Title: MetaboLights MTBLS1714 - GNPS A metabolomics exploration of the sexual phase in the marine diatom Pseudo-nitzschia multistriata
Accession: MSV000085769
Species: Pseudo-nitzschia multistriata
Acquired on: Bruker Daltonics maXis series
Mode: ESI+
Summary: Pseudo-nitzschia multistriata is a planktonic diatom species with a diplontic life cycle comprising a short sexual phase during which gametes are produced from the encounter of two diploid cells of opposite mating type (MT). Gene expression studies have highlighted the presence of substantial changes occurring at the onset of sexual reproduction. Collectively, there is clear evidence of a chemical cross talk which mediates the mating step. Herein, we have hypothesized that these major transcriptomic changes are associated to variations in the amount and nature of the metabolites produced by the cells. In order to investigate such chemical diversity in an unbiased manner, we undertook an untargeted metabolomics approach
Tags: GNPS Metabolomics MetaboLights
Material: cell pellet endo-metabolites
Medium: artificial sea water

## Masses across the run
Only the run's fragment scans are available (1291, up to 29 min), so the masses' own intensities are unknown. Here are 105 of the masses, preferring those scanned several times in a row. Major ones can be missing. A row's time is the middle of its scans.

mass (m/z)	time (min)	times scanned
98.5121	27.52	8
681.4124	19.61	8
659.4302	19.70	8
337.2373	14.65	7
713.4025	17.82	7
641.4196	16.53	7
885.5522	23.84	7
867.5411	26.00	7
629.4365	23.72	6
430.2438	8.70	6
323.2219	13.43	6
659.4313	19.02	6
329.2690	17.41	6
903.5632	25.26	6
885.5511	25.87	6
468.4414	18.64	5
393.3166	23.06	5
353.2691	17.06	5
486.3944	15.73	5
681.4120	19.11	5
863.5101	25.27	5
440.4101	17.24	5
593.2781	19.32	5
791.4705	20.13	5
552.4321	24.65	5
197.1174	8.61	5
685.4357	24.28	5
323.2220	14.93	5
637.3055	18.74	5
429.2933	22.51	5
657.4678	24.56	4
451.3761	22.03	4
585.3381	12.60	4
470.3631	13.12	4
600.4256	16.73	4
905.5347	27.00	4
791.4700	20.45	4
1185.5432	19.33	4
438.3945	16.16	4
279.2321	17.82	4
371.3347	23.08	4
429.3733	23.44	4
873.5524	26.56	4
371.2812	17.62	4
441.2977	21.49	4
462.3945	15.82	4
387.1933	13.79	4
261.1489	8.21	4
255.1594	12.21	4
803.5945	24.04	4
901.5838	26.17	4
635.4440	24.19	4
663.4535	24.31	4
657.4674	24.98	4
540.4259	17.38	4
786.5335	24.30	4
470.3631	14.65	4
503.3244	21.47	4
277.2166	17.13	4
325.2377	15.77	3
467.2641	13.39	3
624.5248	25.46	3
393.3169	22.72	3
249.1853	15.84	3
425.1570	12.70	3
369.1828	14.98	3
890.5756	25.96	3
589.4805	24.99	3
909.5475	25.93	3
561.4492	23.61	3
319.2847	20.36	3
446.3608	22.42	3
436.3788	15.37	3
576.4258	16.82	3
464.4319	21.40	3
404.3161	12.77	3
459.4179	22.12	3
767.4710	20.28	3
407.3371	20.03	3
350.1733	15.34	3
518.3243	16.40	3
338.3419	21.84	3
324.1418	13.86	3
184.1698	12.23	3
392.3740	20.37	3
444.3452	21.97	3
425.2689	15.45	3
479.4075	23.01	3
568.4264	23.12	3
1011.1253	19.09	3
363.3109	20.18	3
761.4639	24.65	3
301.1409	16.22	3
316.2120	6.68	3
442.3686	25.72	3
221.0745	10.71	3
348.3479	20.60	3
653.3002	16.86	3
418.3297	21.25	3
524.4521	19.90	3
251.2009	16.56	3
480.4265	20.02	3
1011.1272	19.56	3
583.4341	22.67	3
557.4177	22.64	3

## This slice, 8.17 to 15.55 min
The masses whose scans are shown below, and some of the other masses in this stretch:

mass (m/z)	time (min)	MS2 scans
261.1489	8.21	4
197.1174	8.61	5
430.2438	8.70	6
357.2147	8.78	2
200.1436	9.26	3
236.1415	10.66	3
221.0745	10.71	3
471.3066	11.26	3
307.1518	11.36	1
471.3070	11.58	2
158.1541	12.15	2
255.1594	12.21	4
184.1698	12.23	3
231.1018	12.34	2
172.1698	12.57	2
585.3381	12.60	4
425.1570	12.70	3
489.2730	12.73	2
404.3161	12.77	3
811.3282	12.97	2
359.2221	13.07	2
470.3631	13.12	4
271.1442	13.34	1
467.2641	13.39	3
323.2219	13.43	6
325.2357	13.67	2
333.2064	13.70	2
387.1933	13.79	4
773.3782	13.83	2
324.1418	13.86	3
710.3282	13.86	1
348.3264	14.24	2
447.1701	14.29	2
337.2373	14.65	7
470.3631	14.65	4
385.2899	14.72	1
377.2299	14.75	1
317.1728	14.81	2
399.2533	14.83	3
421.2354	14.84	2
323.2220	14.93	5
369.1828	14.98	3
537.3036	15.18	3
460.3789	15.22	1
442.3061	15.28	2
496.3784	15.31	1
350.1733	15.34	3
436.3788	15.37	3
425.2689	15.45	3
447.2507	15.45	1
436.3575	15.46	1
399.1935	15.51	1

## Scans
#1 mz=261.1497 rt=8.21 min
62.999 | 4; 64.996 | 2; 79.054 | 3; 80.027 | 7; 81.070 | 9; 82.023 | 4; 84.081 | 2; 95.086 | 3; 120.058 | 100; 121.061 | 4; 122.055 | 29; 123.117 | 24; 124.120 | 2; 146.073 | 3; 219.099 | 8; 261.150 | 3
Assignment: Fragments with one fitting formula: 123.117 C9H15+, 81.070 C6H9+.

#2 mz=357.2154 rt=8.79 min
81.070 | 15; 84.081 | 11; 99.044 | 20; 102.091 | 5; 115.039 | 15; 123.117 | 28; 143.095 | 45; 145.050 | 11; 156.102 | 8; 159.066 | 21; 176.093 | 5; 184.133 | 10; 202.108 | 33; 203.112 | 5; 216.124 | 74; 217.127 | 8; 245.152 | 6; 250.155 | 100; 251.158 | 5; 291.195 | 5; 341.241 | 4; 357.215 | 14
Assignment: Fragments with one fitting formula: 156.102 C8H14NO2+, 145.050 C6H9O4+, 123.117 C9H15+, 115.039 C5H7O3+, 99.044 C5H7O2+, 84.081 C5H10N+, 81.070 C6H9+.

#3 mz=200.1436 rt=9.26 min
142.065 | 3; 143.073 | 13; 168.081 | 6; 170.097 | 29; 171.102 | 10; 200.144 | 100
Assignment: C14H18N+; most likely C14H17N as [M+H]+. No structure assigned. Likely class: Quinolines and derivatives.
Assigned peaks:
200.144 = C14H18N+ (precursor)
170.097 = C12H12N+ (C2H6 lost)
143.073 = C10H9N+•
142.065 = C10H8N+ (C4H10 lost)

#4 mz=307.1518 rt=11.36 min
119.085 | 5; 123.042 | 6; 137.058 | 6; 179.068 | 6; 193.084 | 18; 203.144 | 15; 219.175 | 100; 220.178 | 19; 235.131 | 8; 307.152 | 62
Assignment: Ranked ion formulas (unconfirmed): C15H24NaO5+, score 0.14. Fragments with one fitting formula: 119.085 C9H11+.

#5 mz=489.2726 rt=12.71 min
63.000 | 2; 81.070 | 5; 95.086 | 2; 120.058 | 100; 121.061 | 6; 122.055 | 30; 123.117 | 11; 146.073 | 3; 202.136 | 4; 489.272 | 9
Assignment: Fragments with one fitting formula: 123.117 C9H15+, 81.070 C6H9+.

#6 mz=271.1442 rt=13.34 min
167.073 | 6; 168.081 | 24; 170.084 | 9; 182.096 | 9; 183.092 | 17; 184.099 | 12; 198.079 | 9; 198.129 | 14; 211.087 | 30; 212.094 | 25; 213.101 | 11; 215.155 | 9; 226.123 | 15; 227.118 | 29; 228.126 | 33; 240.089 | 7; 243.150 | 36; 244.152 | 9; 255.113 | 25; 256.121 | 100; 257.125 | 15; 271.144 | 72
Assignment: C16H19N2O2+; most likely C16H18N2O2 as [M+H]+. No structure assigned.
Assigned peaks:
271.144 = C16H19N2O2+ (precursor)
256.121 = C15H16N2O2+•
255.113 = C15H15N2O2+ (CH4 lost)
243.150 = C15H19N2O+ (CO lost)
228.126 = C14H16N2O+•
227.118 = C14H15N2O+ (C2H4O lost)
226.123 = C15H16NO+ (CH3NO lost)
215.155 = C14H19N2+ (C2O2 lost)
211.087 = C13H11N2O+ (C3H8O lost)
198.129 = C14H16N+ (C2H3NO2 lost)
184.099 = C12H12N2+•
183.092 = C12H11N2+ (C4H8O2 lost)
182.096 = C13H12N+ (C3H7NO2 lost)
168.081 = C12H10N+

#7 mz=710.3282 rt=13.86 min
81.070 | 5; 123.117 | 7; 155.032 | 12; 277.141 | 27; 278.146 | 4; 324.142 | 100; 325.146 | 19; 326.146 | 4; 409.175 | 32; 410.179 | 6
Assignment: Fragments with one fitting formula: 123.117 C9H15+, 81.070 C6H9+.

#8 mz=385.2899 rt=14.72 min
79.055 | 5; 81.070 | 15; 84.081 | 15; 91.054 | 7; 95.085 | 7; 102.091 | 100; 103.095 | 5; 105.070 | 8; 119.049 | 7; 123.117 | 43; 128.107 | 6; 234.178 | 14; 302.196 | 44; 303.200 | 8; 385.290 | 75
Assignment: Fragments with one fitting formula: 123.117 C9H15+, 105.070 C8H9+, 102.091 C5H12NO+, 95.085 C7H11+, 91.054 C7H7+, 84.081 C5H10N+, 81.070 C6H9+. Possible markers: 84.081 (lysine or pipecolate immonium).

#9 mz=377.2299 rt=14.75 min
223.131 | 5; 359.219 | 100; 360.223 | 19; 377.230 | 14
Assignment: C20H34NaO5+; most likely C20H34O5 as [M+Na]+. No structure assigned.
Chance of each structure for C20H34O5 [M+Na]+:
dinoprost, CCCCCC(O)C=CC1C(O)CC(O)C1CC=CCCCC(=O)O 38%
alprostadil, CCCCCC(O)C=CC1C(O)CC(=O)C1CCCCCCC(=O)O 15%
6-beta-Prostaglandin I1, CCCCCC(O)C=CC1C(O)CC2OC(CCCCC(=O)O)CC21 7%
PGD1, CCCCCC(O)C=CC1C(=O)CC(O)C1CCCCCCC(=O)O 5%
something else 35%
Assigned peaks:
377.230 = C20H34NaO5+ (precursor)
359.219 = C20H32NaO4+ (H2O lost)
223.131 = C11H20NaO3+

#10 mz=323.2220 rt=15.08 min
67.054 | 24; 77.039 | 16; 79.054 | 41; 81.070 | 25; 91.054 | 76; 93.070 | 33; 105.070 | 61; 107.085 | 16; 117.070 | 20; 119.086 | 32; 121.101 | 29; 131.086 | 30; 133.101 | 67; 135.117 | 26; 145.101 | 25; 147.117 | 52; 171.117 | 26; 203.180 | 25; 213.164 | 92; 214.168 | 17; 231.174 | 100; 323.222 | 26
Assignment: Ion formula C19H31O4+; adduct and structure open.
Assigned peaks:
323.222 = C19H31O4+ (precursor)
231.174 = C16H23O+ (C3H8O3 lost)
213.164 = C16H21+
203.180 = C15H23+
171.117 = C13H15+
147.117 = C11H15+
145.101 = C11H13+
135.117 = C10H15+
133.101 = C10H13+
131.086 = C10H11+
121.101 = C9H13+
119.086 = C9H11+
117.070 = C9H9+
107.085 = C8H11+
105.070 = C8H9+
93.070 = C7H9+
91.054 = C7H7+
81.070 = C6H9+
79.054 = C6H7+
77.039 = C6H5+
67.054 = C5H7+

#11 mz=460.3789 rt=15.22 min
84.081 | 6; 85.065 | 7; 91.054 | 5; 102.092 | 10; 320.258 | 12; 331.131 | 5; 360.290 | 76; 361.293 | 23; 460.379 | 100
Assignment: Ion formula C29H50NO3+; adduct and structure open. Likely class: Steroids and steroid derivatives.
Assigned peaks:
460.379 = C29H50NO3+ (precursor)
360.290 = C23H38NO2+
320.258 = C20H34NO2+
102.092 = C5H12NO+
91.054 = C7H7+
85.065 = C5H9O+
84.081 = C5H10N+

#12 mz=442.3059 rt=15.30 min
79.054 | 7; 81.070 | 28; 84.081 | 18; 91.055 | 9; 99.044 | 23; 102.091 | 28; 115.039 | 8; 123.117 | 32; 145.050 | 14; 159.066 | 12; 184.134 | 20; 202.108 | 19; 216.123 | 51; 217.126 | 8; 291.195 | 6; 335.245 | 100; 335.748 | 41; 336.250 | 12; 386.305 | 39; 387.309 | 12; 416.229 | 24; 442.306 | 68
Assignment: Fragments with one fitting formula: 159.066 C7H11O4+, 123.117 C9H15+, 115.039 C5H7O3+, 102.091 C5H12NO+, 99.044 C5H7O2+, 91.055 C7H7+, 84.081 C5H10N+, 81.070 C6H9+, 79.054 C6H7+. Possible markers: 84.081 (lysine or pipecolate immonium).

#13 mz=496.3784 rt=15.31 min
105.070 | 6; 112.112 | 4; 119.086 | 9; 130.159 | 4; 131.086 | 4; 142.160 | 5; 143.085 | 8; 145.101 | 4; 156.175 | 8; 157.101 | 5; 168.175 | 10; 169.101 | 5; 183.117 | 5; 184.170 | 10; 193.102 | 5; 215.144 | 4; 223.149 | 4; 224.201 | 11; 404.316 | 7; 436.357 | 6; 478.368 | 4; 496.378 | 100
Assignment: Tentative composition C32H50NO3+.
Assigned peaks:
496.378 = C32H50NO3+ (precursor)
478.368 = C32H48NO2+ (H2O lost)
436.357 = C30H46NO+ (C2H4O2 lost)
404.316 = C25H42NO3+ (C7H8 lost)
224.201 = C14H26NO+
223.149 = C17H19+
215.144 = C15H19O+
193.102 = C15H13+
184.170 = C11H22NO+
183.117 = C14H15+
169.101 = C13H13+
168.175 = C11H22N+
157.101 = C12H13+
156.175 = C10H22N+
145.101 = C11H13+
143.085 = C11H11+
142.160 = C9H20N+
131.086 = C10H11+
130.159 = C8H20N+
119.086 = C9H11+
112.112 = C7H14N+
105.070 = C8H9+

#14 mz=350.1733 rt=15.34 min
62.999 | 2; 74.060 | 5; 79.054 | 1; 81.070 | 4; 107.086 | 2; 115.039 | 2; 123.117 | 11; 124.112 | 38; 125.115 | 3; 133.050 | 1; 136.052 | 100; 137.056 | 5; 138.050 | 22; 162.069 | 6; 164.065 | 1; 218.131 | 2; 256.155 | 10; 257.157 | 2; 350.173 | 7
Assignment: Ranked ion formulas (unconfirmed): C15H29NO6P+, score 0.08. Fragments with one fitting formula: 124.112 C8H14N+, 123.117 C9H15+, 74.060 C3H8NO+.

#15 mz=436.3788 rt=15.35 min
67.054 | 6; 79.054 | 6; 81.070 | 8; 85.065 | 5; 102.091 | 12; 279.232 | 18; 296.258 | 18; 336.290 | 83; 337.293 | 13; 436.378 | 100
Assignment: C27H50NO3+; most likely C27H49NO3 as [M+H]+. No structure assigned.
Assigned peaks:
436.378 = C27H50NO3+ (precursor)
336.290 = C21H38NO2+
296.258 = C18H34NO2+
279.232 = C18H31O2+
102.091 = C5H12NO+
85.065 = C5H9O+
81.070 = C6H9+
79.054 = C6H7+
67.054 = C5H7+

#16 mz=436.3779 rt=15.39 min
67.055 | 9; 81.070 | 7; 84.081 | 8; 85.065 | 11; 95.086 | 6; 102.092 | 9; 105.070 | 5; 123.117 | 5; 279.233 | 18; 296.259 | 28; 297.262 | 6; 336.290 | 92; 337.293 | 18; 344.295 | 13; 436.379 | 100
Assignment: C27H50NO3+; most likely C27H49NO3 as [M+H]+. No structure assigned.
Assigned peaks:
436.379 = C27H50NO3+ (precursor)
336.290 = C21H38NO2+
296.259 = C18H34NO2+
279.233 = C18H31O2+
123.117 = C9H15+
105.070 = C8H9+
102.092 = C5H12NO+
95.086 = C7H11+
85.065 = C5H9O+
84.081 = C5H10N+
81.070 = C6H9+
67.055 = C5H7+

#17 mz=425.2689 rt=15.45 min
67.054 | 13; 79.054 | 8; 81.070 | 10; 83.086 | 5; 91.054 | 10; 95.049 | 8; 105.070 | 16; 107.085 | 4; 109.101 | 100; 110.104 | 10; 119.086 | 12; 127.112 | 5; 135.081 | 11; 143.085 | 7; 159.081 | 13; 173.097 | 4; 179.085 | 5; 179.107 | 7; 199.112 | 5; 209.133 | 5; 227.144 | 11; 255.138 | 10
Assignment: [M+H]+ of C27H36O4; a weak lead is Apo-10a(2)-fucoxanthinal, CC(C=CC=O)=CC=CC=C(C)C=CC=C(C)C(=O)CC12OC1(C)CC(O)CC2(C)C or something close to it. Likely class: Prenol lipids.
Chance of each structure for C27H36O4 [M+H]+:
Apo-10a(2)-fucoxanthinal, CC(C=CC=O)=CC=CC=C(C)C=CC=C(C)C(=O)CC12OC1(C)CC(O)CC2(C)C 40%
CC(C=CC=O)=CC=CC=C(C)C=CC=C(C)C(=O)CC(=O)C1(C)CC(O)CC1(C)C (in silico) 5%
something else 55%
Assigned peaks:
255.138 = C17H19O2+
227.144 = C16H19O+
209.133 = C16H17+
199.112 = C14H15O+
179.107 = C11H15O2+
179.085 = C14H11+
173.097 = C12H13O+
159.081 = C11H11O+
143.085 = C11H11+
135.081 = C9H11O+
127.112 = C8H15O+
119.086 = C9H11+
109.101 = C8H13+
107.085 = C8H11+
105.070 = C8H9+
95.049 = C6H7O+
91.054 = C7H7+
83.086 = C6H11+
81.070 = C6H9+
79.054 = C6H7+
67.054 = C5H7+

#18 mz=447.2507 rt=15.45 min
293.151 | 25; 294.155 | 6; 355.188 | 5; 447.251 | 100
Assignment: Appears at about the same time as scan 17, and the two masses fit one molecule, C27H36O4, as [M+H]+ there and [M+Na]+ here. So this ion is probably C27H36NaO4+.
Assigned peaks:
447.251 = C27H36NaO4+ (precursor)
355.188 = C20H28NaO4+ (C7H8 lost)
293.151 = C18H22NaO2+

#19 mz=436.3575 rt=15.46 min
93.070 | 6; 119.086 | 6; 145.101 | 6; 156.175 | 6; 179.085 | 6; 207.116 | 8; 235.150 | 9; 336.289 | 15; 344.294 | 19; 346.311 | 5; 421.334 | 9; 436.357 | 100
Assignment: Tentative composition C30H46NO+.
Assigned peaks:
436.357 = C30H46NO+ (precursor)
421.334 = C29H43NO+•
346.311 = C23H40NO+ (C7H6 lost)
344.294 = C23H38NO+ (C7H8 lost)
207.116 = C16H15+
156.175 = C10H22N+
145.101 = C11H13+
119.086 = C9H11+
93.070 = C7H9+

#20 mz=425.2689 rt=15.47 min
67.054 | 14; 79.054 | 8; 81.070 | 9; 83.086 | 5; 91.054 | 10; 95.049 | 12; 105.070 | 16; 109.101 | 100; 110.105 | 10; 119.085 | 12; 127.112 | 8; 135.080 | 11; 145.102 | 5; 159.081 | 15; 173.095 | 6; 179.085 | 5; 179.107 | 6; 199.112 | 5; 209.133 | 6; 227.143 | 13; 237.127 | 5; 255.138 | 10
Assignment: Ion formula C27H37O4+; adduct and structure open. Likely class: Prenol lipids.
Assigned peaks:
255.138 = C17H19O2+
237.127 = C17H17O+
227.143 = C16H19O+
209.133 = C16H17+
199.112 = C14H15O+
179.107 = C11H15O2+
179.085 = C14H11+
159.081 = C11H11O+
145.102 = C11H13+
135.080 = C9H11O+
127.112 = C8H15O+
119.085 = C9H11+
109.101 = C8H13+
105.070 = C8H9+
95.049 = C6H7O+
91.054 = C7H7+
83.086 = C6H11+
81.070 = C6H9+
79.054 = C6H7+
67.054 = C5H7+

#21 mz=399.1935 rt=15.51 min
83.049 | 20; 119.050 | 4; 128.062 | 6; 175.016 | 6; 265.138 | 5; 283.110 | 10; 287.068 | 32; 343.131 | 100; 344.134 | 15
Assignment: Ranked ion formulas (unconfirmed): C20H32O6P+, score 0.60; C25H28NaO3+, score 0.19. Top candidate: [M+H]+ of C20H31O6P. Under C20H32O6P+: assigned ions: 343.131 C16H24O6P+, 287.068 C12H16O6P+, 283.110 C14H20O4P+, 175.016 C6H8O4P+, 83.049 C5H7O+. Mass differences fit C4H8 to 343.131.

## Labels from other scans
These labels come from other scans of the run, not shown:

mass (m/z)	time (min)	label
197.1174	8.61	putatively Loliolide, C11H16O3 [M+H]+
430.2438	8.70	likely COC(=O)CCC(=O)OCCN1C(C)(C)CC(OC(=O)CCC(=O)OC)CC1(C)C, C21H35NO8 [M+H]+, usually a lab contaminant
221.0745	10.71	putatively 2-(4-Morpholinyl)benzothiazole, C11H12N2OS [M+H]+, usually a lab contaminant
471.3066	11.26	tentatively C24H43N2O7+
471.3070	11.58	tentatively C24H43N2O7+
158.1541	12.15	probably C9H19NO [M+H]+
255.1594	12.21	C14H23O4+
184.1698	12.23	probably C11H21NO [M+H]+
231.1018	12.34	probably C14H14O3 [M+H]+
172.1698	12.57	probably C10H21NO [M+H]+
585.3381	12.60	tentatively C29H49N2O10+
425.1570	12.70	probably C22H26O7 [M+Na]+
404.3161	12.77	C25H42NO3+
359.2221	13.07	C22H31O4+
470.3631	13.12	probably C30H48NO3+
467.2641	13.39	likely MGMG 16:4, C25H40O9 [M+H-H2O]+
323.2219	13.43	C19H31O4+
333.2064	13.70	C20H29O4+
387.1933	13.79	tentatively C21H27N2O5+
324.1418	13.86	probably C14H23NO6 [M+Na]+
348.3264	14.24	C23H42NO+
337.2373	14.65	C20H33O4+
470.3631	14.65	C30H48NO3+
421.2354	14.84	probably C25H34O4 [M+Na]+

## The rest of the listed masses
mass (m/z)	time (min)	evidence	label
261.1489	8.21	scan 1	unknown
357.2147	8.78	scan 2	unknown
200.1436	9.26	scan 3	probably C14H17N [M+H]+
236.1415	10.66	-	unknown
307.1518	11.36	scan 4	unknown
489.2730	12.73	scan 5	unknown
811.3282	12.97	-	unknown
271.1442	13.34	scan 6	probably C16H18N2O2 [M+H]+
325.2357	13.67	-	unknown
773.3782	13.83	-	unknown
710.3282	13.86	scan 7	unknown
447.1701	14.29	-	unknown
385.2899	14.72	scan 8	unknown
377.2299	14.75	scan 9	probably C20H34O5 [M+Na]+
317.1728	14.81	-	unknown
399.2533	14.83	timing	probably [M+H]+ of the molecule that gives 421.2354 (C25H34O4)
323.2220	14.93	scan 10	C19H31O4+
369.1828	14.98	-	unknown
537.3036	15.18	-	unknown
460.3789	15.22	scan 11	C29H50NO3+
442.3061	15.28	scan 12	unknown
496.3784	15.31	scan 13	tentatively C32H50NO3+
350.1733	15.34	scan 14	unknown
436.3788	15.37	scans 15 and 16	probably C27H49NO3 [M+H]+
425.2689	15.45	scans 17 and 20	tentatively Apo-10a(2)-fucoxanthinal or an isomer, C27H36O4 [M+H]+
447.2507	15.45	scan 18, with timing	probably [M+Na]+ of the molecule that gives 425.2689 (tentatively Apo-10a(2)-fucoxanthinal or an isomer)
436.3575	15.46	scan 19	tentatively C30H46NO+
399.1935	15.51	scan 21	unknown

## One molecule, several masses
- At 14.84 min, 2 masses probably come from one molecule, C25H34O4: 421.2354 [M+Na]+ and 399.2533 [M+H]+.
- At 15.45 min, 2 masses probably come from one molecule, tentatively Apo-10a(2)-fucoxanthinal or an isomer (C27H36O4): 425.2689 [M+H]+ and 447.2507 [M+Na]+.